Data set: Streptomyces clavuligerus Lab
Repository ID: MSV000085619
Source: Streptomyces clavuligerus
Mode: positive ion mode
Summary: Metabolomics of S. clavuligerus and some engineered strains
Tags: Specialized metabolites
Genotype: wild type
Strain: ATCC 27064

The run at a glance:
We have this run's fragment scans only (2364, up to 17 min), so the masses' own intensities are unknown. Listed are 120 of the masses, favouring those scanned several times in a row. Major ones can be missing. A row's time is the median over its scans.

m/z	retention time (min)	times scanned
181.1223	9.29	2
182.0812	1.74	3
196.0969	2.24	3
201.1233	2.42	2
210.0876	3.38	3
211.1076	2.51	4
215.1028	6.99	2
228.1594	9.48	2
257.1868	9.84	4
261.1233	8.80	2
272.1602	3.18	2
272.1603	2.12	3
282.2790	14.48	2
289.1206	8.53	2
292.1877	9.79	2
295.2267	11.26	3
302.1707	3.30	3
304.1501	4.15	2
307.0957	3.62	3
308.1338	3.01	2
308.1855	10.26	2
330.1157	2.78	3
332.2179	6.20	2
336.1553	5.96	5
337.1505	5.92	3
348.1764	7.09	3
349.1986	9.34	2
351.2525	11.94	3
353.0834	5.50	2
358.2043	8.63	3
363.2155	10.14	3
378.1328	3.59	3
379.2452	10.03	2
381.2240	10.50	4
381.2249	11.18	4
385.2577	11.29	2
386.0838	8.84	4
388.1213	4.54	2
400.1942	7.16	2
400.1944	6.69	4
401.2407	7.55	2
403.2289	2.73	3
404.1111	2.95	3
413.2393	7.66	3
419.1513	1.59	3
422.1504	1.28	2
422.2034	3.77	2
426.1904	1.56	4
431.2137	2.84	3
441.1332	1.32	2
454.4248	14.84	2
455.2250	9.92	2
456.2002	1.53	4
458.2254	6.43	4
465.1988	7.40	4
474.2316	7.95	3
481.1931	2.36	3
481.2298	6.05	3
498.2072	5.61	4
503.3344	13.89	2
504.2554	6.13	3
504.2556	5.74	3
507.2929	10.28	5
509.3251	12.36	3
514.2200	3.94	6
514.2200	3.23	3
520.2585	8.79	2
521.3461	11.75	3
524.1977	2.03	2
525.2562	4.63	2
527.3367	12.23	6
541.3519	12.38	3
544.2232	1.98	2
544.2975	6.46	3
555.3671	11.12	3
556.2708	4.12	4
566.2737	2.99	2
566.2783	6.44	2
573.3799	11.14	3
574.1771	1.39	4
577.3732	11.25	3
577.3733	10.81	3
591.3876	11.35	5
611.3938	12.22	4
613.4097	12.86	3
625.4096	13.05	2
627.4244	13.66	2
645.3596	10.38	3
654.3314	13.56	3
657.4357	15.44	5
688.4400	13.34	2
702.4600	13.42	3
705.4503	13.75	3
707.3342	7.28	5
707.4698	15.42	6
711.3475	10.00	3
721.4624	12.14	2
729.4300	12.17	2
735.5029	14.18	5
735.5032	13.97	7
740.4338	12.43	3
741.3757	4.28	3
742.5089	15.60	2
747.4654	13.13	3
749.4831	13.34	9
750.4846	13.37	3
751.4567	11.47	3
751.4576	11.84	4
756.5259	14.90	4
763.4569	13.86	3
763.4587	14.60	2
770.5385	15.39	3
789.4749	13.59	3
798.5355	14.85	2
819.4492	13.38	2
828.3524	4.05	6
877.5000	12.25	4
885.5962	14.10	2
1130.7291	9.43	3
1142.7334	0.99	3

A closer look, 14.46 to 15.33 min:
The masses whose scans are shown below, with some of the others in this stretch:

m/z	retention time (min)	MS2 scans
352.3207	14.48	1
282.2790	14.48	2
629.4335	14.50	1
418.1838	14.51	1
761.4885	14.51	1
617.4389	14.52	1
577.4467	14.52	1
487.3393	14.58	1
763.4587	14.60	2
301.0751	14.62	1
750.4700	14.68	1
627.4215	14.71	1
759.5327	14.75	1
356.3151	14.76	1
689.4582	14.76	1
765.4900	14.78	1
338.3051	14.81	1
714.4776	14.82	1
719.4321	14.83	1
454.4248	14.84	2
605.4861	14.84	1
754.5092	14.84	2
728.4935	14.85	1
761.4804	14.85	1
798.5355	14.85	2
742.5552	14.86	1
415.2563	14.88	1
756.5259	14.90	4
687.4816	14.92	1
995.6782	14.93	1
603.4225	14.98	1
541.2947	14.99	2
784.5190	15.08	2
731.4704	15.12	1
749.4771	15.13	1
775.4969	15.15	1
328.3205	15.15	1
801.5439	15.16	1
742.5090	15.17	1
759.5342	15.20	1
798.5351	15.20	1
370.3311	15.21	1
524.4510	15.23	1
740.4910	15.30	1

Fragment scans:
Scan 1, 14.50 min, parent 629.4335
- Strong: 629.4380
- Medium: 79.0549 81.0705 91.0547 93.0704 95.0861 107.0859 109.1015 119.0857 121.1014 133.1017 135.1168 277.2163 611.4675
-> Fragments with one fitting formula: 135.1168 C10H15+, 133.1017 C10H13+, 121.1014 C9H13+, 119.0857 C9H11+, 109.1015 C8H13+, 107.0859 C8H11+, 95.0861 C7H11+, 93.0704 C7H9+, 91.0547 C7H7+. Often a marker: 91.0547 (benzyl or tropylium); isomers are possible.

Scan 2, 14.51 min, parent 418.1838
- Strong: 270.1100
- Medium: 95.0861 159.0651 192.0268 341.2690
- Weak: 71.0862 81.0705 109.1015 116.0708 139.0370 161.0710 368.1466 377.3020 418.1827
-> Likely formula C20H29NO7 ([M+Na]+, ion C20H29NNaO7+).
Fragment ions:
  m/z 81.0705 C6H9+
  m/z 95.0861 C7H11+
  m/z 159.0651 C7H11O4+
  m/z 192.0268 C7H7NNaO4+
  m/z 270.1100 C14H17NNaO3+
  m/z 418.1827 C20H29NNaO7+ (precursor)

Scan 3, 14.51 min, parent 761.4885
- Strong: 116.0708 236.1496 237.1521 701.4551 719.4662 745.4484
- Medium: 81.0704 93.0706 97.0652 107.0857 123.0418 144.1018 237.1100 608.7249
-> Fragments with one fitting formula: 144.1018 C7H14NO2+, 116.0708 C5H10NO2+, 107.0857 C8H11+, 97.0652 C6H9O+, 81.0704 C6H9+.

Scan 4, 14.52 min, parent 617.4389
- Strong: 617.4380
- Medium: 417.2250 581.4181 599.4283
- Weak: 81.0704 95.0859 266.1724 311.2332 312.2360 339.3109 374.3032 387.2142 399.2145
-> Best ion formula, uncertain: C35H62NaO7+.
Chance of each structure for C35H62O7 [M+Na]+:
  CCCCCCCCCCC(O)C1CCC(C2CCC(C(O)CCCCCCCCC3CC(CC(C)=O)C(=O)O3)O2)O1 14%
  Squamone, CCCCCCCCCCCCC(O)C1CCC(C(O)CCCCCC(=O)CCCCC2CC(CC(C)=O)C(=O)O2)O1 13%
  isoannonacinone, CCCCCCCCCCCCC(O)C1CCC(C(O)CCCCC(=O)CCCCCC2CC(CC(C)=O)C(=O)O2)O1 10%
  Molvizarin, CCCCCCCCCCC(O)C1CCC(C2CCC(C(O)CCCCCCCCC(O)CC3=CC(C)OC3=O)O2)O1 9%
  Squamolinone, CCCCCCCCC(O)C1CCC(C2CCC(C(O)CCCCCCCCCCC3CC(CC(C)=O)C(=O)O3)O2)O1 6%
  not listed 48%
Fragment ions:
  m/z 387.2142 C21H32NaO5+
  m/z 417.2250 C22H34NaO6+
  m/z 599.4283 C35H60NaO6+
  m/z 617.4380 C35H62NaO7+ (precursor)

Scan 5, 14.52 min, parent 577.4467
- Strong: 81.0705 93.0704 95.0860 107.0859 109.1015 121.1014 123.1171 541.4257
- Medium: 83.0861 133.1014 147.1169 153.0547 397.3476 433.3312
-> Best ion formula, uncertain: C35H61O6+.
Fragment ions:
  m/z 81.0705 C6H9+
  m/z 83.0861 C6H11+
  m/z 93.0704 C7H9+
  m/z 95.0860 C7H11+
  m/z 107.0859 C8H11+
  m/z 109.1015 C8H13+
  m/z 121.1014 C9H13+
  m/z 123.1171 C9H15+
  m/z 133.1014 C10H13+
  m/z 147.1169 C11H15+
  m/z 153.0547 C8H9O3+
  m/z 397.3476 C28H45O+
  m/z 433.3312 C27H45O4+
  m/z 541.4257 C35H57O4+

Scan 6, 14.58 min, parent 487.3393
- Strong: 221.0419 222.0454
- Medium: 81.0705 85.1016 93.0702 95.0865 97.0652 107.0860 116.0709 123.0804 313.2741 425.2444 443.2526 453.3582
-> Fragments with one fitting formula: 123.0804 C8H11O+, 116.0709 C5H10NO2+, 107.0860 C8H11+, 97.0652 C6H9O+, 93.0702 C7H9+, 85.1016 C6H13+.

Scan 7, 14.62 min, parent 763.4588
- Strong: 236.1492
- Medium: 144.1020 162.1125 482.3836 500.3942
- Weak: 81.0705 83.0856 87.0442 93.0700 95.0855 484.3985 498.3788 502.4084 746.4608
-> Fragments with one fitting formula: 162.1125 C7H16NO3+, 144.1020 C7H14NO2+.

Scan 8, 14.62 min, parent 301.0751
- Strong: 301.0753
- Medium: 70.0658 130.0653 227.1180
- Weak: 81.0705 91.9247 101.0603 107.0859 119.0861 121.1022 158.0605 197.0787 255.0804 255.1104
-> Fragments with one fitting formula: 130.0653 C9H8N+, 119.0861 C9H11+, 107.0859 C8H11+, 101.0603 C5H9O2+. Often a marker: 130.0653 (indole methylene); isomers are possible.

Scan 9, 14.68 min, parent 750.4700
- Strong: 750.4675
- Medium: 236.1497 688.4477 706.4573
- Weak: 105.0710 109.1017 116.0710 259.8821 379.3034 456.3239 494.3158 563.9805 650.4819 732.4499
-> Fragments with one fitting formula: 116.0710 C5H10NO2+, 109.1017 C8H13+.

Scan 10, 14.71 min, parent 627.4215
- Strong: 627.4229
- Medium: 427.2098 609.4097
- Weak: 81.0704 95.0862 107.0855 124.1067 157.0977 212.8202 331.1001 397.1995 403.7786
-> Fragments with one fitting formula: 157.0977 C7H13N2O2+, 107.0855 C8H11+, 81.0704 C6H9+.

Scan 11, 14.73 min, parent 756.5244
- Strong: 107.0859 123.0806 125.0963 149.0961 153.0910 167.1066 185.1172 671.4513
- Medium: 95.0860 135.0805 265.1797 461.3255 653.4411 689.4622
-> Likely formula C41H70O11 ([M+NH4]+, ion C41H74NO11+).
Chance of each structure for C41H70O11 [M+NH4]+:
  COC1CC(CC2CCC(C)C(C(C)C(=O)O)O2)OC2(OC(C)(C3CCC(C)(C4OC(C5OC(CO)(OC)C(C)CC5C)CC4C)O3)CC2C)C1C 8%
  COCC1(O)OC(C2CC(C)C(C3(C)CCC(C4(C)CC(C)C5(OC(CC6CCC(C)C(C(C)C(=O)O)O6)CC(OC)C5C)O4)O3)O2)C(C)CC1C 4%
  COC(=O)C(C)C1OC(CC2CC(OC)C(C)C3(O2)OC(C)(C2CCC(C)(C4OC(C5OC(O)(CO)C(C)CC5C)CC4C)O2)CC3C)CCC1C (in silico) 4%
  COC1CC(CC(O)CCC(C)C=C(C)C(=O)O)OC2(OC(C)(C3CCC(C)(C4OC(C5OC(OC)(OC)C(C)CC5C)CC4C)O3)CC2C)C1C 4%
  not listed 80%
Fragment ions:
  m/z 95.0860 C7H11+
  m/z 107.0859 C8H11+
  m/z 123.0806 C8H11O+
  m/z 125.0963 C8H13O+
  m/z 135.0805 C9H11O+
  m/z 149.0961 C10H13O+
  m/z 153.0910 C9H13O2+
  m/z 167.1066 C10H15O2+
  m/z 185.1172 C10H17O3+
  m/z 265.1797 C16H25O3+
  m/z 461.3255 C28H45O5+
  m/z 653.4411 C40H61O7+
  m/z 671.4513 C40H63O8+
  m/z 689.4622 C40H65O9+

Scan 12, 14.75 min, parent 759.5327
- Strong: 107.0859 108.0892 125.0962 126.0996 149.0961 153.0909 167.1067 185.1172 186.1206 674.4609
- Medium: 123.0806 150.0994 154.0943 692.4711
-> Fragments with one fitting formula: 149.0961 C10H13O+, 125.0962 C8H13O+, 123.0806 C8H11O+, 107.0859 C8H11+.

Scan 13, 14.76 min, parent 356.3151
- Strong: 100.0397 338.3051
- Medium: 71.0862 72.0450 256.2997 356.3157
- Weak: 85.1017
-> Best ion formula, uncertain: C21H42NO3+.
Fragment ions:
  m/z 71.0862 C5H11+
  m/z 72.0450 C3H6NO+
  m/z 85.1017 C6H13+
  m/z 100.0397 C4H6NO2+
  m/z 256.2997 C17H38N+
  m/z 338.3051 C21H40NO2+
  m/z 356.3157 C21H42NO3+ (precursor)

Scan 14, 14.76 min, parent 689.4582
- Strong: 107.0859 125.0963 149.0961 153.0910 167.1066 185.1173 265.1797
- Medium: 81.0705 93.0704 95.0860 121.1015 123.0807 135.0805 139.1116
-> Fragments with one fitting formula: 149.0961 C10H13O+, 139.1116 C9H15O+, 135.0805 C9H11O+, 125.0963 C8H13O+, 123.0807 C8H11O+, 121.1015 C9H13+, 107.0859 C8H11+, 95.0860 C7H11+, 93.0704 C7H9+, 81.0705 C6H9+. Candidate ion formulas, none certain: C35H65N2O11+ 0.23.

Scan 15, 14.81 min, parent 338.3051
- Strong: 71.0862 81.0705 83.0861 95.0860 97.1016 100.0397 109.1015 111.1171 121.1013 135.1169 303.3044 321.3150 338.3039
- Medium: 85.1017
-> Level 3: related to FA 18:1 amide, with +C3H4O (+56.0262 Da). 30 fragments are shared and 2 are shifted. Likely C21H39NO2, observed as [M+H]+. The formula is firmer than the structure.
Fragment ions:
  m/z 71.0862 C5H11+
  m/z 81.0705 C6H9+
  m/z 83.0861 C6H11+
  m/z 85.1017 C6H13+
  m/z 95.0860 C7H11+
  m/z 97.1016 C7H13+
  m/z 109.1015 C8H13+
  m/z 111.1171 C8H15+
  m/z 121.1013 C9H13+
  m/z 135.1169 C10H15+
  m/z 338.3039 C21H40NO2+ (precursor)

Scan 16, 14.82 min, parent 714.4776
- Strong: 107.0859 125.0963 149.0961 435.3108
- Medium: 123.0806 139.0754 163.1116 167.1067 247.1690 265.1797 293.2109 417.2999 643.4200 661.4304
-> Likely formula C38H64O11 ([M+NH4]+, ion C38H68NO11+).
Fragment ions:
  m/z 107.0859 C8H11+
  m/z 123.0806 C8H11O+
  m/z 125.0963 C8H13O+
  m/z 139.0754 C8H11O2+
  m/z 149.0961 C10H13O+
  m/z 163.1116 C11H15O+
  m/z 167.1067 C10H15O2+
  m/z 247.1690 C16H23O2+
  m/z 265.1797 C16H25O3+
  m/z 293.2109 C18H29O3+
  m/z 417.2999 C26H41O4+
  m/z 435.3108 C26H43O5+
  m/z 643.4200 C38H59O8+
  m/z 661.4304 C38H61O9+

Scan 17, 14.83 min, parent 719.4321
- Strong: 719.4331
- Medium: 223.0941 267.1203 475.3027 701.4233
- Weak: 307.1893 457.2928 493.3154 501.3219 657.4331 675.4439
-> Appears at about the same time as scan 16, and the two masses fit one molecule, C38H64O11, as [M+NH4]+ there and [M+Na]+ here. So this ion is probably C38H64NaO11+.
Fragment ions:
  m/z 223.0941 C10H16NaO4+
  m/z 267.1203 C12H20NaO5+
  m/z 457.2928 C26H42NaO5+
  m/z 475.3027 C26H44NaO6+
  m/z 657.4331 C37H62NaO8+
  m/z 675.4439 C37H64NaO9+
  m/z 701.4233 C38H62NaO10+
  m/z 719.4331 C38H64NaO11+ (precursor)

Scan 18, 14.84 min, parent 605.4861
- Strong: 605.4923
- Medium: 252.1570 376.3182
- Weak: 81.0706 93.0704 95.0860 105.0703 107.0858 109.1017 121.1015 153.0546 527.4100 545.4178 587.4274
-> Fragments with one fitting formula: 95.0860 C7H11+, 93.0704 C7H9+.

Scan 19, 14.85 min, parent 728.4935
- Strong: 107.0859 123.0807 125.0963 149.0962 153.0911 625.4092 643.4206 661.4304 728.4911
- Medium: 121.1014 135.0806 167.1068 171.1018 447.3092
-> Likely formula C39H66O11 ([M+NH4]+, ion C39H70NO11+).
Chance of each structure for C39H66O11 [M+NH4]+:
  O-Demethylabierixin, CC(=CC(C)C(=O)O)CCC(O)CC1CC(O)C(C)C2(O1)OC(C)(C1CCC(C)(C3OC(C4OC(O)(CO)C(C)CC4C)CC3C)O1)CC2C 5%
  C=CCOC(=O)C(C)C(OC)C(C)C1OC2(CCC(C)(C3CCC(CC)(C4OC(C5OC(O)(CO)C(C)CC5C)CC4C)O3)O2)CC(O)C1C 4%
  CC1CC(C)C(O)(CO)OC1C1CC(C)C(C2(C)CCC(C3(C)CC(C)C4(OC(CC5CCC(C)C(C(C)C(=O)O)O5)CC(O)C4C)O3)O2)O1 (in silico) 3%
  not listed 88%
Fragment ions:
  m/z 107.0859 C8H11+
  m/z 121.1014 C9H13+
  m/z 123.0807 C8H11O+
  m/z 125.0963 C8H13O+
  m/z 135.0806 C9H11O+
  m/z 149.0962 C10H13O+
  m/z 153.0911 C9H13O2+
  m/z 167.1068 C10H15O2+
  m/z 171.1018 C9H15O3+
  m/z 625.4092 C38H57O7+
  m/z 643.4206 C38H59O8+
  m/z 661.4304 C38H61O9+
  m/z 728.4911 C39H70NO11+ (precursor)

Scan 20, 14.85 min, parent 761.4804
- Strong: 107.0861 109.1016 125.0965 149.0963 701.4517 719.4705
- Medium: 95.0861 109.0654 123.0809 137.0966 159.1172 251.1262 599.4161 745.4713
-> Elutes with scan 11, and together they fit one molecule, C41H70O11, as [M+NH4]+ there and [M+Na]+ here. Tentatively COC1CC(CCC2CCC(C)C(C(C)C(=O)O)O2)OC2(OC(C)(C3CCC(C)(C4OC(C5OC(O)(CO)C(C)CC5C)CC4C)O3)CC2C)C1C or a related isomer (C41H70O11, [M+Na]+). This ion alone may not settle the call.
Fragment ions:
  m/z 95.0861 C7H11+
  m/z 107.0861 C8H11+
  m/z 109.0654 C7H9O+
  m/z 109.1016 C8H13+
  m/z 123.0809 C8H11O+
  m/z 125.0965 C8H13O+
  m/z 137.0966 C9H13O+
  m/z 149.0963 C10H13O+
  m/z 159.1172 C12H15+
  m/z 251.1262 C12H20NaO4+
  m/z 599.4161 C33H59O9+
  m/z 719.4705 C39H68NaO10+

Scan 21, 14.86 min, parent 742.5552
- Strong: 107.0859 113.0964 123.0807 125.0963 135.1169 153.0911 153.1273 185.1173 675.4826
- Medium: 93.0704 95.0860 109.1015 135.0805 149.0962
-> Fragments with one fitting formula: 153.1273 C10H17O+, 153.0911 C9H13O2+, 149.0962 C10H13O+, 135.1169 C10H15+, 135.0805 C9H11O+, 125.0963 C8H13O+, 123.0807 C8H11O+, 113.0964 C7H13O+, 109.1015 C8H13+, 107.0859 C8H11+, 95.0860 C7H11+, 93.0704 C7H9+.

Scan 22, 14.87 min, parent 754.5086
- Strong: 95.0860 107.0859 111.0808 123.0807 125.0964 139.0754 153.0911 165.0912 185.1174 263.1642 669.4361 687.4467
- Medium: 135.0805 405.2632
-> Likely formula C41H68O11 ([M+NH4]+, ion C41H72NO11+).
Fragment ions:
  m/z 95.0860 C7H11+
  m/z 107.0859 C8H11+
  m/z 111.0808 C7H11O+
  m/z 123.0807 C8H11O+
  m/z 125.0964 C8H13O+
  m/z 135.0805 C9H11O+
  m/z 139.0754 C8H11O2+
  m/z 153.0911 C9H13O2+
  m/z 165.0912 C10H13O2+
  m/z 185.1174 C10H17O3+
  m/z 263.1642 C16H23O3+
  m/z 405.2632 C24H37O5+
  m/z 669.4361 C40H61O8+
  m/z 687.4467 C40H63O9+

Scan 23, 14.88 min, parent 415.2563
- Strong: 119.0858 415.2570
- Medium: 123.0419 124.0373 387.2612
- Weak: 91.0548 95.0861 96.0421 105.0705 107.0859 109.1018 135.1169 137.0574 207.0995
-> Precursor loses CO to 387.2612. Fragments with one fitting formula: 119.0858 C9H11+.

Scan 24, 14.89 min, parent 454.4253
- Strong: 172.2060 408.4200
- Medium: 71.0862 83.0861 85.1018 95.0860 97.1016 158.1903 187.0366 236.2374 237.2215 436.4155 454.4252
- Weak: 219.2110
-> Likely formula C28H55NO3 ([M+H]+, ion C28H56NO3+). Class: Fatty Acyls.
Fragment ions:
  m/z 71.0862 C5H11+
  m/z 83.0861 C6H11+
  m/z 85.1018 C6H13+
  m/z 95.0860 C7H11+
  m/z 97.1016 C7H13+
  m/z 158.1903 C10H24N+
  m/z 172.2060 C11H26N+
  m/z 219.2110 C16H27+
  m/z 236.2374 C16H30N+
  m/z 237.2215 C16H29O+
  m/z 408.4200 C27H54NO+
  m/z 436.4155 C28H54NO2+
  m/z 454.4252 C28H56NO3+ (precursor)

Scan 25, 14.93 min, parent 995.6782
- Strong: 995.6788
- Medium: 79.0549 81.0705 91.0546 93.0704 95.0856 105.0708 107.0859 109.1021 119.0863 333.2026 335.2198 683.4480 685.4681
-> Fragments with one fitting formula: 107.0859 C8H11+, 95.0856 C7H11+, 93.0704 C7H9+, 91.0546 C7H7+. Often a marker: 91.0546 (benzyl or tropylium); isomers are possible.

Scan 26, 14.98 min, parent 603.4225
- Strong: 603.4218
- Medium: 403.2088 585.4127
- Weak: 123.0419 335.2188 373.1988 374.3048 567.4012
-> Best ion formula, uncertain: C34H60NaO7+.
Fragment ions:
  m/z 335.2188 C18H32NaO4+
  m/z 373.1988 C20H30NaO5+
  m/z 403.2088 C21H32NaO6+
  m/z 585.4127 C34H58NaO6+
  m/z 603.4218 C34H60NaO7+ (precursor)

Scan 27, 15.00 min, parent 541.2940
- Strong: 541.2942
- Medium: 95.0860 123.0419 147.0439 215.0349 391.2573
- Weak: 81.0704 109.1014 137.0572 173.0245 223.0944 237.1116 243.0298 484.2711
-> Fragments with one fitting formula: 109.1014 C8H13+, 95.0860 C7H11+, 81.0704 C6H9+.

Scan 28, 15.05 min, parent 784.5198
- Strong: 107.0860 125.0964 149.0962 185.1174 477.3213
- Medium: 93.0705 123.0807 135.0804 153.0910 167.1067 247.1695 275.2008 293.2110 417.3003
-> Tentatively COC1CC(CC2CCC(C)C(C(C)C(=O)O)O2)OC2(OC(C)(C3CCC(C)(C4OC(C5OC(O)(COC(C)=O)C(C)CC5C)CC4C)O3)CC2C)C1C or a related isomer (C42H70O12, [M+NH4]+).
Chance of each structure for C42H70O12 [M+NH4]+:
  COC1CC(CC2CCC(C)C(C(C)C(=O)O)O2)OC2(OC(C)(C3CCC(C)(C4OC(C5OC(O)(COC(C)=O)C(C)CC5C)CC4C)O3)CC2C)C1C 23%
  not listed 77%
Fragment ions:
  m/z 93.0705 C7H9+
  m/z 107.0860 C8H11+
  m/z 123.0807 C8H11O+
  m/z 125.0964 C8H13O+
  m/z 135.0804 C9H11O+
  m/z 149.0962 C10H13O+
  m/z 153.0910 C9H13O2+
  m/z 167.1067 C10H15O2+
  m/z 185.1174 C10H17O3+
  m/z 247.1695 C16H23O2+
  m/z 275.2008 C18H27O2+
  m/z 293.2110 C18H29O3+
  m/z 417.3003 C26H41O4+
  m/z 477.3213 C28H45O6+

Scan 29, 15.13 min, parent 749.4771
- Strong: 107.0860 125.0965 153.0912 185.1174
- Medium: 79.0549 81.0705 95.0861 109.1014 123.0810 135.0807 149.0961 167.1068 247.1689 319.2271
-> Fragments with one fitting formula: 167.1068 C10H15O2+, 153.0912 C9H13O2+, 149.0961 C10H13O+, 135.0807 C9H11O+, 125.0965 C8H13O+, 123.0810 C8H11O+, 109.1014 C8H13+, 107.0860 C8H11+, 95.0861 C7H11+. Candidate ion formulas, none certain: C49H65O6+ 0.49.

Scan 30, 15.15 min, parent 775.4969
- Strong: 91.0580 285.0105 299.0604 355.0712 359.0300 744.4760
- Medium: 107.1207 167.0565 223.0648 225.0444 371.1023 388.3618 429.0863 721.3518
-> Reads as siloxane background ion.

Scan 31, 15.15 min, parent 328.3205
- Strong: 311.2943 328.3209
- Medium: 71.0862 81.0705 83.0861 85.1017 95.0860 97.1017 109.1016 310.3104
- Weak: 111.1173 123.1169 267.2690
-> [M+H]+ of C20H41NO2; probably NAE 18:0, CCCCCCCCCCCCCCCCCC(=O)NCCO or a near isomer. Class: Organonitrogen compounds.
Fragment ions:
  m/z 71.0862 C5H11+
  m/z 81.0705 C6H9+
  m/z 83.0861 C6H11+
  m/z 85.1017 C6H13+
  m/z 95.0860 C7H11+
  m/z 97.1017 C7H13+
  m/z 109.1016 C8H13+
  m/z 123.1169 C9H15+
  m/z 310.3104 C20H40NO+
  m/z 311.2943 C20H39O2+
  m/z 328.3209 C20H42NO2+ (precursor)

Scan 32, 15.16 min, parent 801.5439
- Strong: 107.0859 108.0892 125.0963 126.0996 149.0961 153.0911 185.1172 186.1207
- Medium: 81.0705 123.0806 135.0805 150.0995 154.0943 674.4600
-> Fragments with one fitting formula: 153.0911 C9H13O2+, 149.0961 C10H13O+, 135.0805 C9H11O+, 125.0963 C8H13O+, 123.0806 C8H11O+, 107.0859 C8H11+.

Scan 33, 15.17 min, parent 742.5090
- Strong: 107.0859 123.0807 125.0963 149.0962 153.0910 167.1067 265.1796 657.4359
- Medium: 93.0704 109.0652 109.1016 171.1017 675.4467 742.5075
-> Nigericin, COC1CC(CC2CCC(C)C(C(C)C(=O)O)O2)OC2(OC(C)(C3CCC(C)(C4OC(C5OC(O)(CO)C(C)CC5C)CC4C)O3)CC2C)C1C or a close isomer (C40H68O11, [M+NH4]+).
Chance of each structure for C40H68O11 [M+NH4]+:
  Nigericin, COC1CC(CC2CCC(C)C(C(C)C(=O)O)O2)OC2(OC(C)(C3CCC(C)(C4OC(C5OC(O)(CO)C(C)CC5C)CC4C)O3)CC2C)C1C 40%
  Abierixin, COC1CC(CC(O)CCC(C)C=C(C)C(=O)O)OC2(OC(C)(C3CCC(C)(C4OC(C5OC(O)(CO)C(C)CC5C)CC4C)O3)CC2C)C1C 12%
  CC1CC(C)C(O)(CO)OC1C1CC(C)C(C2(C)CCC(C3(C)CC(C)C4(OC(CC5CCC(C)C(C(C)C(=O)O)O5)CC(CO)C4C)O3)O2)O1 4%
  not listed 44%
Fragment ions:
  m/z 93.0704 C7H9+
  m/z 107.0859 C8H11+
  m/z 109.0652 C7H9O+
  m/z 109.1016 C8H13+
  m/z 123.0807 C8H11O+
  m/z 125.0963 C8H13O+
  m/z 149.0962 C10H13O+
  m/z 153.0910 C9H13O2+
  m/z 167.1067 C10H15O2+
  m/z 171.1017 C9H15O3+
  m/z 265.1796 C16H25O3+
  m/z 657.4359 C39H61O8+
  m/z 675.4467 C39H63O9+
  m/z 742.5075 C40H72NO11+ (precursor)

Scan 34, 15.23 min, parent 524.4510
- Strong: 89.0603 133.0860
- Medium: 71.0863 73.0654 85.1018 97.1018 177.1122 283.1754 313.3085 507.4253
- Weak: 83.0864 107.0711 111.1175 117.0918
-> Tentatively CCCCCCCCCCCCCCCCOCCOCCOCCOCCOCCOCCO or a related isomer (C28H58O7, [M+NH4]+). Class: Organooxygen compounds.
Fragment ions:
  m/z 71.0863 C5H11+
  m/z 73.0654 C4H9O+
  m/z 83.0864 C6H11+
  m/z 85.1018 C6H13+
  m/z 97.1018 C7H13+
  m/z 283.1754 C12H27O7+
  m/z 507.4253 C28H59O7+

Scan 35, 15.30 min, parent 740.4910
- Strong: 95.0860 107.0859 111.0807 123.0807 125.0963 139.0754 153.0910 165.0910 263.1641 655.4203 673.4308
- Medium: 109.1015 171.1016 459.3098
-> Likely formula C40H66O11 ([M+NH4]+, ion C40H70NO11+).
Fragment ions:
  m/z 95.0860 C7H11+
  m/z 107.0859 C8H11+
  m/z 109.1015 C8H13+
  m/z 111.0807 C7H11O+
  m/z 123.0807 C8H11O+
  m/z 125.0963 C8H13O+
  m/z 139.0754 C8H11O2+
  m/z 153.0910 C9H13O2+
  m/z 165.0910 C10H13O2+
  m/z 171.1016 C9H15O3+
  m/z 263.1641 C16H23O3+
  m/z 459.3098 C28H43O5+
  m/z 655.4203 C39H59O8+
  m/z 673.4308 C39H61O9+

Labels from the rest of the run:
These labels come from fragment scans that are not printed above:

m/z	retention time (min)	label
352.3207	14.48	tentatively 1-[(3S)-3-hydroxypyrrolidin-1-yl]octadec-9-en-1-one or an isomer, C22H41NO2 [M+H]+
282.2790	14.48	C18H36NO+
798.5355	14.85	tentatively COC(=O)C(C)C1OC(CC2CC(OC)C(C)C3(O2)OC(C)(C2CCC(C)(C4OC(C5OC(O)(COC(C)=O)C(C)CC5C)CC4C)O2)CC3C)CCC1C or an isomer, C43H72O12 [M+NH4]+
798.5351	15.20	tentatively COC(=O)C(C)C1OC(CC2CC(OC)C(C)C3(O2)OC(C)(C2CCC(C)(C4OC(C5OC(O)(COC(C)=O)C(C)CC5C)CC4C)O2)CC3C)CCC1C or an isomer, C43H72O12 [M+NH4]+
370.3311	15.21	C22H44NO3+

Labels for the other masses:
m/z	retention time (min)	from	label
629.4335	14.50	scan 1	unknown
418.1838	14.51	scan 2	probably C20H29NO7 [M+Na]+
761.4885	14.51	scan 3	unknown
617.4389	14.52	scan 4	tentatively C35H62NaO7+
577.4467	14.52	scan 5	tentatively C35H61O6+
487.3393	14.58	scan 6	unknown
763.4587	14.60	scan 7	unknown
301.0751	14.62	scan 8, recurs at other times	unknown (perhaps background, or a peak's tail)
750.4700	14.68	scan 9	unknown
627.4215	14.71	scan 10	unknown
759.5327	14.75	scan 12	unknown
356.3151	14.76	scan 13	tentatively C21H42NO3+
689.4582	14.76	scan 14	unknown
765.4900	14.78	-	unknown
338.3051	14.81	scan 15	probably C21H39NO2 [M+H]+
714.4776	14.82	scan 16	probably C38H64O11 [M+NH4]+
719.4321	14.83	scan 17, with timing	probably [M+Na]+ of the molecule that gives 714.4776 (C38H64O11)
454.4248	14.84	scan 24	probably C28H55NO3 [M+H]+
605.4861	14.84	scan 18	unknown
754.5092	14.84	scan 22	probably C41H68O11 [M+NH4]+
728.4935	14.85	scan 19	probably C39H66O11 [M+NH4]+
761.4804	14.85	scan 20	tentatively COC1CC(CCC2CCC(C)C(C(C)C(=O)O)O2)OC2(OC(C)(C3CCC(C)(C4OC(C5OC(O)(CO)C(C)CC5C)CC4C)O3)CC2C)C1C or an isomer, C41H70O11 [M+Na]+
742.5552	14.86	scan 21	unknown
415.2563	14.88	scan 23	unknown
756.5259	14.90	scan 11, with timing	probably [M+NH4]+ of the molecule that gives 761.4804 (C41H70O11)
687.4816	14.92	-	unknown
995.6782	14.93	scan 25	unknown
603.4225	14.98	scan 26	tentatively C34H60NaO7+
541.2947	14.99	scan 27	unknown
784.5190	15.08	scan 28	tentatively COC1CC(CC2CCC(C)C(C(C)C(=O)O)O2)OC2(OC(C)(C3CCC(C)(C4OC(C5OC(O)(COC(C)=O)C(C)CC5C)CC4C)O3)CC2C)C1C or an isomer, C42H70O12 [M+NH4]+
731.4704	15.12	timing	probably [M+H-2H2O]+ of the molecule that gives 784.5190 (C42H70O12)
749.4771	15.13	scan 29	unknown
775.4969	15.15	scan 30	probably a siloxane background ion
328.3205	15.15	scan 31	likely NAE 18:0 or an isomer, C20H41NO2 [M+H]+
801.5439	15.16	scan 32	unknown
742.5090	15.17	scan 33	Nigericin or an isomer, C40H68O11 [M+NH4]+
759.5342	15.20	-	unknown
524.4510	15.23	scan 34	tentatively CCCCCCCCCCCCCCCCOCCOCCOCCOCCOCCOCCO or an isomer, C28H58O7 [M+NH4]+, usually a lab contaminant
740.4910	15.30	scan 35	probably C40H66O11 [M+NH4]+

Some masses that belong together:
- At 14.82 min, 2 masses probably come from one molecule, C38H64O11: 714.4776 [M+NH4]+ and 719.4321 [M+Na]+.
- At 14.85 min, 2 masses probably come from one molecule, tentatively COC1CC(CCC2CCC(C)C(C(C)C(=O)O)O2)OC2(OC(C)(C3CCC(C)(C4OC(C5OC(O)(CO)C(C)CC5C)CC4C)O3)CC2C)C1C or an isomer (C41H70O11): 761.4804 [M+Na]+ and 756.5259 [M+NH4]+.
- At 15.08 min, 2 masses probably come from one molecule, tentatively COC1CC(CC2CCC(C)C(C(C)C(=O)O)O2)OC2(OC(C)(C3CCC(C)(C4OC(C5OC(O)(COC(C)=O)C(C)CC5C)CC4C)O3)CC2C)C1C or an isomer (C42H70O12): 784.5190 [M+NH4]+ and 731.4704 [M+H-2H2O]+.